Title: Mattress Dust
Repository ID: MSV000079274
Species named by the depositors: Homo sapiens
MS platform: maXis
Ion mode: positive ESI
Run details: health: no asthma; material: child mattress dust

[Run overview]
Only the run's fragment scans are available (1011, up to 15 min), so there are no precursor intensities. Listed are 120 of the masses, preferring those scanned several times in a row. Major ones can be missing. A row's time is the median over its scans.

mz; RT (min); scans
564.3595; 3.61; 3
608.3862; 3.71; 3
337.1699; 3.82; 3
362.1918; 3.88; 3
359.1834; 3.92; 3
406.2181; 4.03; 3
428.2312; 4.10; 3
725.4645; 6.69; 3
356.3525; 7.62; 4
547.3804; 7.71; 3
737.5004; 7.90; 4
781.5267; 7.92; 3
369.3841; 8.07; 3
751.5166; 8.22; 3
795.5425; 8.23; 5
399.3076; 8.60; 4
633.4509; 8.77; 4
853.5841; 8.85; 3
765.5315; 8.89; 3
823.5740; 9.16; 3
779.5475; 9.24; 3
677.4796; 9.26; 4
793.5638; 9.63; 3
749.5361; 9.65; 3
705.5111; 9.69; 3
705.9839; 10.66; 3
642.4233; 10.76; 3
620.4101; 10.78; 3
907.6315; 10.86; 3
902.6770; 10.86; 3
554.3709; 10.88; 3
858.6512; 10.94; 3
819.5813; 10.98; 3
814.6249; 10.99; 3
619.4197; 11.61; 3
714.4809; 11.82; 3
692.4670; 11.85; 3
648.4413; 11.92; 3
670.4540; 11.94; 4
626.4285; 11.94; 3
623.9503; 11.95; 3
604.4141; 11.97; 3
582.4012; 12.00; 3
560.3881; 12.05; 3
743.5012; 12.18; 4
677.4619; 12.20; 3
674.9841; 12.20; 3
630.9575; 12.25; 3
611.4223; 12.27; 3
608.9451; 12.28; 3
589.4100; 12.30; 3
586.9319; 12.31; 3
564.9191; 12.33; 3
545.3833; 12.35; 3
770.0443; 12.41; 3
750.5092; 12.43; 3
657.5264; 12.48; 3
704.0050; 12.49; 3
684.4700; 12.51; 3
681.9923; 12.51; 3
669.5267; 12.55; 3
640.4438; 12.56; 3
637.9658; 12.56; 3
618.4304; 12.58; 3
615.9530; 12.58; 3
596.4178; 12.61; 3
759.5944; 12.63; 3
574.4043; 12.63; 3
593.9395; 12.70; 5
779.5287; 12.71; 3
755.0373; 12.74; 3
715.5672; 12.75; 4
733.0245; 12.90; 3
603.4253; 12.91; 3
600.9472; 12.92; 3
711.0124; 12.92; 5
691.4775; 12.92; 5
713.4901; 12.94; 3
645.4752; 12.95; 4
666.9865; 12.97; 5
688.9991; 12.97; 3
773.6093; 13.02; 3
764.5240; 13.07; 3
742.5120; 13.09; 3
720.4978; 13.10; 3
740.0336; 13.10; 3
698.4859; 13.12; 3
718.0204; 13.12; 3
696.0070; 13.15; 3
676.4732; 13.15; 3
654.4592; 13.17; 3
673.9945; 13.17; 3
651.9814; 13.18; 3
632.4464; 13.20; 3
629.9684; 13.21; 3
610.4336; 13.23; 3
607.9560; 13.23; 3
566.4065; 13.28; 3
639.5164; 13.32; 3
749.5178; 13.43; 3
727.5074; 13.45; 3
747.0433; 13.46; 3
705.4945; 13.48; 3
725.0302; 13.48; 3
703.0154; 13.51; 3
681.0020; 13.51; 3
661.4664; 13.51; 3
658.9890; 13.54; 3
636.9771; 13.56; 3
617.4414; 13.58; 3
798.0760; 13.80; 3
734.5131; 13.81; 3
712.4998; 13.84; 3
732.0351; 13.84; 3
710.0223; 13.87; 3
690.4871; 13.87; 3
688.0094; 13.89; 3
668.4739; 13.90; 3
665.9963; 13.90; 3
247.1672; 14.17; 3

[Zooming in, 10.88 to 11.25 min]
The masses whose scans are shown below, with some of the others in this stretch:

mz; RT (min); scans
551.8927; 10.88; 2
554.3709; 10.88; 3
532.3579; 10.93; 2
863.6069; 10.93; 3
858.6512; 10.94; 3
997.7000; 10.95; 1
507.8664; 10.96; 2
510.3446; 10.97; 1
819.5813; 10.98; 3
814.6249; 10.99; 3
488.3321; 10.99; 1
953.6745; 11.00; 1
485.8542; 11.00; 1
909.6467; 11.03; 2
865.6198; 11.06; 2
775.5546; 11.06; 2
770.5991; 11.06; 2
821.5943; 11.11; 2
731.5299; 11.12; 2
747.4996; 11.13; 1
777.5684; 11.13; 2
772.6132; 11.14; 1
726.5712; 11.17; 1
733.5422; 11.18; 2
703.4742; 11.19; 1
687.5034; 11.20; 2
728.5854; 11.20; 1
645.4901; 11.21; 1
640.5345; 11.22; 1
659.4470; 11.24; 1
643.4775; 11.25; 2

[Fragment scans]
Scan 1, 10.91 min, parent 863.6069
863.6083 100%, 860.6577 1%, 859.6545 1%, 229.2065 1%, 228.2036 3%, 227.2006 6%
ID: [M+Na]+ of C44H88O14; a weak lead is CCCCCCCCCCCC(=O)OCCOCCOCCOCCOCCOCCOCCOCCOCCOCCOCCOCCOCCCCCCCC or something close to it. Another ion of the same compound would help confirm this.
Assigned peaks: 863.6083 precursor; 227.2006 C14H27O2+

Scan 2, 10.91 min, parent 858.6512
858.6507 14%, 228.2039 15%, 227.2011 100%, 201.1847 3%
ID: Elutes with scan 1, and the two masses fit one molecule, C44H88O14, as [M+Na]+ there and [M+NH4]+ here. [M+NH4]+ of C44H88O14; a weak lead is CCCCCCCCCCCC(=O)OCCOCCOCCOCCOCCOCCOCCOCCOCCOCCOCCOCCOCCCCCCCC or something close to it. Likely class: Fatty Acyls.
Assigned peaks: 858.6507 precursor; 227.2011 C14H27O2+

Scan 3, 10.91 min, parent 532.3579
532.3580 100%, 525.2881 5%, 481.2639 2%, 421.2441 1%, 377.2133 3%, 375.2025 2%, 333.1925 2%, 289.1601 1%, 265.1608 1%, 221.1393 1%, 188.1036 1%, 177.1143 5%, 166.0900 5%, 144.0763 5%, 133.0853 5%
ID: Formula candidates: C26H50N3O8+ 0.09.

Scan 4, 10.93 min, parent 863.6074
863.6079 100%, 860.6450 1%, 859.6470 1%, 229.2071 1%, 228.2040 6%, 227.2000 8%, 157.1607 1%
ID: [M+Na]+ of C44H88O14; a weak lead is CCCCCCCCCCCC(=O)OCCOCCOCCOCCOCCOCCOCCOCCOCCOCCOCCOCCOCCCCCCCC or something close to it. Another ion of the same compound would help confirm this.
Assigned peaks: 863.6079 precursor; 227.2000 C14H27O2+

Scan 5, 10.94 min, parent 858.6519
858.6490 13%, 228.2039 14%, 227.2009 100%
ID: Elutes with scan 1, and the two masses fit one molecule, C44H88O14, as [M+Na]+ there and [M+NH4]+ here. [M+NH4]+ of C44H88O14; a weak lead is CCCCCCCCCCCC(=O)OCCOCCOCCOCCOCCOCCOCCOCCOCCOCCOCCOCCOCCCCCCCC or something close to it. Likely class: Fatty Acyls.
Assigned peaks: 858.6490 precursor; 227.2009 C14H27O2+

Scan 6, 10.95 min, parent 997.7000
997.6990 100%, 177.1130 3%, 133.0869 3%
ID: Likely formula C50H102O17 ([M+Na]+, ion C50H102NaO17+). Another ion of the same compound would help confirm this.
Assigned peaks: 997.6990 precursor; 177.1130 C8H17O4+

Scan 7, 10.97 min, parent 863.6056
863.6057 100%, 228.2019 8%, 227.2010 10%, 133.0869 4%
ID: [M+Na]+ of C44H88O14; a weak lead is CCCCCCCCCCCC(=O)OCCOCCOCCOCCOCCOCCOCCOCCOCCOCCOCCOCCOCCCCCCCC or something close to it. Another ion of the same compound would help confirm this.
Assigned peaks: 863.6057 precursor; 227.2010 C14H27O2+

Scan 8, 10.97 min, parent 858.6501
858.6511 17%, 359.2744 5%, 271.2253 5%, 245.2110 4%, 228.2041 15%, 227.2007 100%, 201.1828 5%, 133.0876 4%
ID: Elutes with scan 1, and the two masses fit one molecule, C44H88O14, as [M+Na]+ there and [M+NH4]+ here. [M+NH4]+ of C44H88O14; a weak lead is CCCCCCCCCCCC(=O)OCCOCCOCCOCCOCCOCCOCCOCCOCCOCCOCCOCCOCCCCCCCC or something close to it. Likely class: Fatty Acyls.
Assigned peaks: 858.6511 precursor; 359.2744 C27H35+; 271.2253 C16H31O3+; 245.2110 C14H29O3+; 227.2007 C14H27O2+; 201.1828 C12H25O2+

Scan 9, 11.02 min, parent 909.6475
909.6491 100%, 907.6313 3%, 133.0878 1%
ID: Tentative composition C46H94NaO15+. Another ion of the same compound would help confirm this.

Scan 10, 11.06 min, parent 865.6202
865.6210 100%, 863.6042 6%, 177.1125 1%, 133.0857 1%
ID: Tentative composition C44H90NaO14+. Another ion of the same compound would help confirm this.

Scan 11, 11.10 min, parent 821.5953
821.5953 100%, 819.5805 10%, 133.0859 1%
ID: Tentative composition C42H86NaO13+. This scan alone may not settle the call.

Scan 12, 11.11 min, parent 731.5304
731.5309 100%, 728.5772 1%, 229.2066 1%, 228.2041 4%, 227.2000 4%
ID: Ion formula C38H76NaO11+; adduct and structure open. Another ion of the same compound would help confirm this.

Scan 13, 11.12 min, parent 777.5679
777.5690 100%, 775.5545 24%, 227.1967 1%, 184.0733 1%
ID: Ion formula C40H82NaO12+; adduct and structure open. Another ion of the same compound would help confirm this.

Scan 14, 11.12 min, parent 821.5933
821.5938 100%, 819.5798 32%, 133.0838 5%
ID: Tentative composition C42H86NaO13+. This scan alone may not settle the call.

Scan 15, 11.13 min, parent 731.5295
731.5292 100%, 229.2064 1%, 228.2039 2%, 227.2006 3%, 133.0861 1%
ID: [M+Na]+ of C38H76O11; a weak lead is CCCCCCCCCCCC(=O)OCCOCCOCCOCCOCCOCCOCCOCCOCCOCCCCCCCC or something close to it. Another ion of the same compound would help confirm this.
Assigned peaks: 731.5292 precursor; 227.2006 C14H27O2+

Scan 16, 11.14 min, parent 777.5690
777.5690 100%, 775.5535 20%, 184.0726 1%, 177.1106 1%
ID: Ion formula C40H82NaO12+; adduct and structure open. Another ion of the same compound would help confirm this.

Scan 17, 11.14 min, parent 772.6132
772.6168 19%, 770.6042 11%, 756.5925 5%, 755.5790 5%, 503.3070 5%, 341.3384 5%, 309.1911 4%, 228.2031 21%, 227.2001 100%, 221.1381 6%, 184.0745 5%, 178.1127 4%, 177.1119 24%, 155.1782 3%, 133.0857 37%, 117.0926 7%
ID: [M+NH4]+ of C40H82O12; a weak lead is CCCCCCCCCCCCCCCCCCOCCOCCOCCOCCOCCOCCOCCOCCOCCOCCOCCO or something close to it. This scan alone may not settle the call.
Assigned peaks: 772.6168 precursor; 755.5790 C40H83O12+; 503.3070 C22H47O12+; 341.3384 C22H45O2+; 227.2001 C14H27O2+; 221.1381 C10H21O5+; 177.1119 C8H17O4+; 117.0926 C6H13O2+
Possible structures for C40H82O12 [M+NH4]+ (probability): 36% CCCCCCCCCCCCCCCCCCOCCOCCOCCOCCOCCOCCOCCOCCOCCOCCOCCO; 64% not listed

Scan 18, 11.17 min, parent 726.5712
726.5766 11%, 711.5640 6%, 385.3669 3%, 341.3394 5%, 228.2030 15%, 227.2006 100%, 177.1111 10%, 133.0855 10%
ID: Appears at about the same time as scan 15, and together they fit one molecule, C38H76O11, as [M+Na]+ there and [M+NH4]+ here. [M+NH4]+ of C38H76O11; probably CCCCCCCCCCCC(=O)OCCOCCOCCOCCOCCOCCOCCOCCOCCOCCCCCCCC or a near isomer.
Assigned peaks: 726.5766 precursor; 341.3394 C22H45O2+; 227.2006 C14H27O2+

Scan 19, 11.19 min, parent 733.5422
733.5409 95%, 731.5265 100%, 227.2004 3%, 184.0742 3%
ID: Tentative composition C38H78NaO11+. This scan alone may not settle the call.

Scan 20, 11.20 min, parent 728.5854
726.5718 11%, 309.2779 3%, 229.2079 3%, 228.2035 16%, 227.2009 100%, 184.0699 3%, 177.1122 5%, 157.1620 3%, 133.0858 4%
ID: [M+NH4]+ of C38H78O11; a weak lead is CCCCCCCCCCCCCCCCCCOCCOCCOCCOCCOCCOCCOCCOCCOCCOCCO or something close to it. This scan alone may not settle the call.
Assigned peaks: 227.2009 C14H27O2+
Possible structures for C38H78O11 [M+NH4]+ (probability): 31% CCCCCCCCCCCCCCCCCCOCCOCCOCCOCCOCCOCCOCCOCCOCCOCCO; 69% not listed

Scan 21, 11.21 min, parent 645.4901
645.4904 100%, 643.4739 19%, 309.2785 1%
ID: Ion formula C34H70NaO9+; adduct and structure open. Another ion of the same compound would help confirm this.

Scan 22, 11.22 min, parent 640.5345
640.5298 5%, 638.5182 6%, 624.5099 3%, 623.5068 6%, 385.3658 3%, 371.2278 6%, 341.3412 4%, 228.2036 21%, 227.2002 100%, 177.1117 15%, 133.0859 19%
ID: [M+NH4]+ of C34H70O9; a weak lead is CCCCCCCCCCCCCCCCCCOCCOCCOCCOCCOCCOCCOCCOCCO or something close to it. Likely class: Organooxygen compounds.
Assigned peaks: 640.5298 precursor; 623.5068 C34H71O9+; 371.2278 C16H35O9+; 227.2002 C14H27O2+
Possible structures for C34H70O9 [M+NH4]+ (probability): 39% CCCCCCCCCCCCCCCCCCOCCOCCOCCOCCOCCOCCOCCOCCO; 61% not listed

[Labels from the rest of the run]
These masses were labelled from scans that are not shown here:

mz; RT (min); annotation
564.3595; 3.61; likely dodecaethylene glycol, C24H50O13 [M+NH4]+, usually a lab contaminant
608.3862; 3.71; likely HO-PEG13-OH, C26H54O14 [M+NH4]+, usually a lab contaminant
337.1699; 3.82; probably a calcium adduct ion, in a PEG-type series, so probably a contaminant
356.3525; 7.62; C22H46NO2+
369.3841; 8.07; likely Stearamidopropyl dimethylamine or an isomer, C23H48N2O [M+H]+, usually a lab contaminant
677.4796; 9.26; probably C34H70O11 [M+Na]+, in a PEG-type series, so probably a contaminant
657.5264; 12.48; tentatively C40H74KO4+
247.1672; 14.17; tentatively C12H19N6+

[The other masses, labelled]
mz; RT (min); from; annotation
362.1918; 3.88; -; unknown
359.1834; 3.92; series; probably an ethoxylated polymer, one of a series with steps of C2H4O
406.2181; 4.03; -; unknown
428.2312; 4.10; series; probably an ethoxylated polymer, one of a series with steps of C2H4O
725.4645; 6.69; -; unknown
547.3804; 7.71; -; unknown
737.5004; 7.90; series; probably an ethoxylated polymer, one of a series with steps of C2H4O
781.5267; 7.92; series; probably an ethoxylated polymer, one of a series with steps of C2H4O
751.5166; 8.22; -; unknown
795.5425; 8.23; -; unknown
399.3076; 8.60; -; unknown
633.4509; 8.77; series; probably an ethoxylated polymer, one of a series with steps of C2H4O
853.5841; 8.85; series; probably an ethoxylated polymer, one of a series with steps of C2H4O
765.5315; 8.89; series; probably an ethoxylated polymer, one of a series with steps of C2H4O
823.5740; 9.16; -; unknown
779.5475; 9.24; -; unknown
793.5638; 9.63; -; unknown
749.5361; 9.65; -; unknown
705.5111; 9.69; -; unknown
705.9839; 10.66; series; probably an ethoxylated polymer, one of a series with steps of C2H4O
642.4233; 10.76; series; probably an ethoxylated polymer, one of a series with steps of C2H4O
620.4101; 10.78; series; probably an ethoxylated polymer, one of a series with steps of C2H4O
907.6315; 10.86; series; probably an ethoxylated polymer, one of a series with steps of C2H4O
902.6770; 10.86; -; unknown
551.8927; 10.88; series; probably an ethoxylated polymer, one of a series with steps of C2H4O
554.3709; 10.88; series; probably an ethoxylated polymer, one of a series with steps of C2H4O
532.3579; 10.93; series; probably an ethoxylated polymer, one of a series with steps of C2H4O
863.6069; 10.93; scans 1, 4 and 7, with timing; probably [M+Na]+ of the molecule that gives 858.6512 (C44H88O14), usually a lab contaminant
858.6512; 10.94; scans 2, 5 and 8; tentatively CCCCCCCCCCCC(=O)OCCOCCOCCOCCOCCOCCOCCOCCOCCOCCOCCOCCOCCCCCCCC or an isomer, C44H88O14 [M+NH4]+, usually a lab contaminant
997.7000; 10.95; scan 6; probably C50H102O17 [M+Na]+
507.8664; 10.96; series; probably an ethoxylated polymer, one of a series with steps of C2H4O
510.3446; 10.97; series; probably an ethoxylated polymer, one of a series with steps of C2H4O
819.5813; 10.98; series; probably an ethoxylated polymer, one of a series with steps of C2H4O
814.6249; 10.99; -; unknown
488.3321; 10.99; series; probably an ethoxylated polymer, one of a series with steps of C2H4O
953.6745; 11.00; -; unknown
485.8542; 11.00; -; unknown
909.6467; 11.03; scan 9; tentatively C46H94NaO15+
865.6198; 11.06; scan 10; tentatively C44H90NaO14+
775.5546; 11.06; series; probably an ethoxylated polymer, one of a series with steps of C2H4O
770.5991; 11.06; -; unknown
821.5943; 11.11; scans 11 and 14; tentatively C42H86NaO13+
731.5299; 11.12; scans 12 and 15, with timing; probably [M+Na]+ of the molecule that gives 726.5712 (C38H76O11), usually a lab contaminant
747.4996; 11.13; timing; probably [M+K]+ of the molecule that gives 726.5712 (C38H76O11), usually a lab contaminant
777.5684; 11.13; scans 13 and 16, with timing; probably [M+Na]+ of the molecule that gives 772.6132 (C40H82O12), usually a lab contaminant
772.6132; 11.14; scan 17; tentatively CCCCCCCCCCCCCCCCCCOCCOCCOCCOCCOCCOCCOCCOCCOCCOCCOCCO or an isomer, C40H82O12 [M+NH4]+, usually a lab contaminant
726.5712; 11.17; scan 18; likely CCCCCCCCCCCC(=O)OCCOCCOCCOCCOCCOCCOCCOCCOCCOCCCCCCCC or an isomer, C38H76O11 [M+NH4]+, usually a lab contaminant
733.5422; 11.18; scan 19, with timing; probably [M+Na]+ of the molecule that gives 728.5854 (C38H78O11), usually a lab contaminant
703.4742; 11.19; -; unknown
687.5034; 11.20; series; probably an ethoxylated polymer, one of a series with steps of C2H4O
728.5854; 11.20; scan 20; tentatively CCCCCCCCCCCCCCCCCCOCCOCCOCCOCCOCCOCCOCCOCCOCCOCCO or an isomer, C38H78O11 [M+NH4]+, usually a lab contaminant
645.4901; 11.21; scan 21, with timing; probably [M+Na]+ of the molecule that gives 640.5345 (tentatively CCCCCCCCCCCCCCCCCCOCCOCCOCCOCCOCCOCCOCCOCCO or an isomer), usually a lab contaminant
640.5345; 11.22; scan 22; tentatively CCCCCCCCCCCCCCCCCCOCCOCCOCCOCCOCCOCCOCCOCCO or an isomer, C34H70O9 [M+NH4]+, usually a lab contaminant
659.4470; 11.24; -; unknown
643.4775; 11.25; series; probably an ethoxylated polymer, one of a series with steps of C2H4O
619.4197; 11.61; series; probably an ethoxylated polymer, one of a series with steps of C2H4O
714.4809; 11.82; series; probably an ethoxylated polymer, one of a series with steps of C2H4O
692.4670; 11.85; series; probably an ethoxylated polymer, one of a series with steps of C2H4O
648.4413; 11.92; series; probably an ethoxylated polymer, one of a series with steps of C2H4O
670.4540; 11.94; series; probably an ethoxylated polymer, one of a series with steps of C2H4O
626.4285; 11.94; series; probably an ethoxylated polymer, one of a series with steps of C2H4O
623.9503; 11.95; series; probably an ethoxylated polymer, one of a series with steps of C2H4O
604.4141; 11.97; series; probably an ethoxylated polymer, one of a series with steps of C2H4O
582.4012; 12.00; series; probably an ethoxylated polymer, one of a series with steps of C2H4O
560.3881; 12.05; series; probably an ethoxylated polymer, one of a series with steps of C2H4O
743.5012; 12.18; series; probably an ethoxylated polymer, one of a series with steps of C2H4O
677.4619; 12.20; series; probably an ethoxylated polymer, one of a series with steps of C2H4O
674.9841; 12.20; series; probably an ethoxylated polymer, one of a series with steps of C2H4O
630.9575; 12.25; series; probably an ethoxylated polymer, one of a series with steps of C2H4O
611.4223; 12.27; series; probably an ethoxylated polymer, one of a series with steps of C2H4O
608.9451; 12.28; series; probably an ethoxylated polymer, one of a series with steps of C2H4O
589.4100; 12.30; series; probably an ethoxylated polymer, one of a series with steps of C2H4O
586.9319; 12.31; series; probably an ethoxylated polymer, one of a series with steps of C2H4O
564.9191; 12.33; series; probably an ethoxylated polymer, one of a series with steps of C2H4O
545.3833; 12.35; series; probably an ethoxylated polymer, one of a series with steps of C2H4O
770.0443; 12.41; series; probably an ethoxylated polymer, one of a series with steps of C2H4O
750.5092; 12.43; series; probably an ethoxylated polymer, one of a series with steps of C2H4O
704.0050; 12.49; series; probably an ethoxylated polymer, one of a series with steps of C2H4O
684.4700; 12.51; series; probably an ethoxylated polymer, one of a series with steps of C2H4O
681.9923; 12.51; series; probably an ethoxylated polymer, one of a series with steps of C2H4O
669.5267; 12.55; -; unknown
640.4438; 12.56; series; probably an ethoxylated polymer, one of a series with steps of C2H4O
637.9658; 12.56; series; probably an ethoxylated polymer, one of a series with steps of C2H4O
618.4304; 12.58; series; probably an ethoxylated polymer, one of a series with steps of C2H4O
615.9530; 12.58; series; probably an ethoxylated polymer, one of a series with steps of C2H4O
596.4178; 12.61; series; probably an ethoxylated polymer, one of a series with steps of C2H4O
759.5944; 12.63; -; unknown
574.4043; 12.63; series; probably an ethoxylated polymer, one of a series with steps of C2H4O
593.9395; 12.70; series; probably an ethoxylated polymer, one of a series with steps of C2H4O
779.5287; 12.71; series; probably an ethoxylated polymer, one of a series with steps of C2H4O
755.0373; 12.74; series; probably an ethoxylated polymer, one of a series with steps of C2H4O
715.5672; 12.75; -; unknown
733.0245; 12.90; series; probably an ethoxylated polymer, one of a series with steps of C2H4O
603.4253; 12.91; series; probably an ethoxylated polymer, one of a series with steps of C2H4O
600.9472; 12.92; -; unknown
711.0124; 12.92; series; probably an ethoxylated polymer, one of a series with steps of C2H4O
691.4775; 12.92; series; probably an ethoxylated polymer, one of a series with steps of C2H4O
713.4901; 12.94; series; probably an ethoxylated polymer, one of a series with steps of C2H4O
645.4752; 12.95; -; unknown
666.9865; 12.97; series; probably an ethoxylated polymer, one of a series with steps of C2H4O
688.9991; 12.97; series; probably an ethoxylated polymer, one of a series with steps of C2H4O
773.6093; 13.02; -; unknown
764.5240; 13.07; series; probably an ethoxylated polymer, one of a series with steps of C2H4O
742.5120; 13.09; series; probably an ethoxylated polymer, one of a series with steps of C2H4O
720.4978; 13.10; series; probably an ethoxylated polymer, one of a series with steps of C2H4O
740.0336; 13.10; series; probably an ethoxylated polymer, one of a series with steps of C2H4O
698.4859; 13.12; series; probably an ethoxylated polymer, one of a series with steps of C2H4O
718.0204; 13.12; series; probably an ethoxylated polymer, one of a series with steps of C2H4O
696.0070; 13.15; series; probably an ethoxylated polymer, one of a series with steps of C2H4O
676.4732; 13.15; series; probably an ethoxylated polymer, one of a series with steps of C2H4O
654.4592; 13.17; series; probably an ethoxylated polymer, one of a series with steps of C2H4O
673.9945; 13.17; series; probably an ethoxylated polymer, one of a series with steps of C2H4O
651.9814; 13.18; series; probably an ethoxylated polymer, one of a series with steps of C2H4O
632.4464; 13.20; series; probably an ethoxylated polymer, one of a series with steps of C2H4O
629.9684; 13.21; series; probably an ethoxylated polymer, one of a series with steps of C2H4O
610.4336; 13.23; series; probably an ethoxylated polymer, one of a series with steps of C2H4O
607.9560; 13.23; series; probably an ethoxylated polymer, one of a series with steps of C2H4O
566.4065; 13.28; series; probably an ethoxylated polymer, one of a series with steps of C2H4O
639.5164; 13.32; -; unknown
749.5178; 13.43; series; probably an ethoxylated polymer, one of a series with steps of C2H4O
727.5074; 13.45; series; probably an ethoxylated polymer, one of a series with steps of C2H4O
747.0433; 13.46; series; probably an ethoxylated polymer, one of a series with steps of C2H4O
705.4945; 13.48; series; probably an ethoxylated polymer, one of a series with steps of C2H4O
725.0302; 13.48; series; probably an ethoxylated polymer, one of a series with steps of C2H4O
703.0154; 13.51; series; probably an ethoxylated polymer, one of a series with steps of C2H4O
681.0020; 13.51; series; probably an ethoxylated polymer, one of a series with steps of C2H4O
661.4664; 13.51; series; probably an ethoxylated polymer, one of a series with steps of C2H4O
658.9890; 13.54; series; probably an ethoxylated polymer, one of a series with steps of C2H4O
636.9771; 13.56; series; probably an ethoxylated polymer, one of a series with steps of C2H4O
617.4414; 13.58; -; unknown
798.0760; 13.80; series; probably an ethoxylated polymer, one of a series with steps of C2H4O
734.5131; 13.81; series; probably an ethoxylated polymer, one of a series with steps of C2H4O
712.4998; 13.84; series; probably an ethoxylated polymer, one of a series with steps of C2H4O
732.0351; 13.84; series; probably an ethoxylated polymer, one of a series with steps of C2H4O
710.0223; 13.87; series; probably an ethoxylated polymer, one of a series with steps of C2H4O
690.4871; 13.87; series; probably an ethoxylated polymer, one of a series with steps of C2H4O
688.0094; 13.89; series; probably an ethoxylated polymer, one of a series with steps of C2H4O
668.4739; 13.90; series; probably an ethoxylated polymer, one of a series with steps of C2H4O
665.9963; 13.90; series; probably an ethoxylated polymer, one of a series with steps of C2H4O

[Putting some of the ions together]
- At 10.94 min, 2 masses probably come from one molecule, tentatively CCCCCCCCCCCC(=O)OCCOCCOCCOCCOCCOCCOCCOCCOCCOCCOCCOCCOCCCCCCCC or an isomer (C44H88O14), usually a lab contaminant: 858.6512 [M+NH4]+ and 863.6069 [M+Na]+.
- At 11.14 min, 2 masses probably come from one molecule, tentatively CCCCCCCCCCCCCCCCCCOCCOCCOCCOCCOCCOCCOCCOCCOCCOCCOCCO or an isomer (C40H82O12), usually a lab contaminant: 772.6132 [M+NH4]+ and 777.5684 [M+Na]+.
- At 11.17 min, 3 masses probably come from one molecule, likely CCCCCCCCCCCC(=O)OCCOCCOCCOCCOCCOCCOCCOCCOCCOCCCCCCCC or an isomer (C38H76O11), usually a lab contaminant: 726.5712 [M+NH4]+, 731.5299 [M+Na]+ and 747.4996 [M+K]+.
- At 11.20 min, 2 masses probably come from one molecule, tentatively CCCCCCCCCCCCCCCCCCOCCOCCOCCOCCOCCOCCOCCOCCOCCOCCO or an isomer (C38H78O11), usually a lab contaminant: 728.5854 [M+NH4]+ and 733.5422 [M+Na]+.
- At 11.22 min, 2 masses probably come from one molecule, tentatively CCCCCCCCCCCCCCCCCCOCCOCCOCCOCCOCCOCCOCCOCCO or an isomer (C34H70O9), usually a lab contaminant: 640.5345 [M+NH4]+ and 645.4901 [M+Na]+.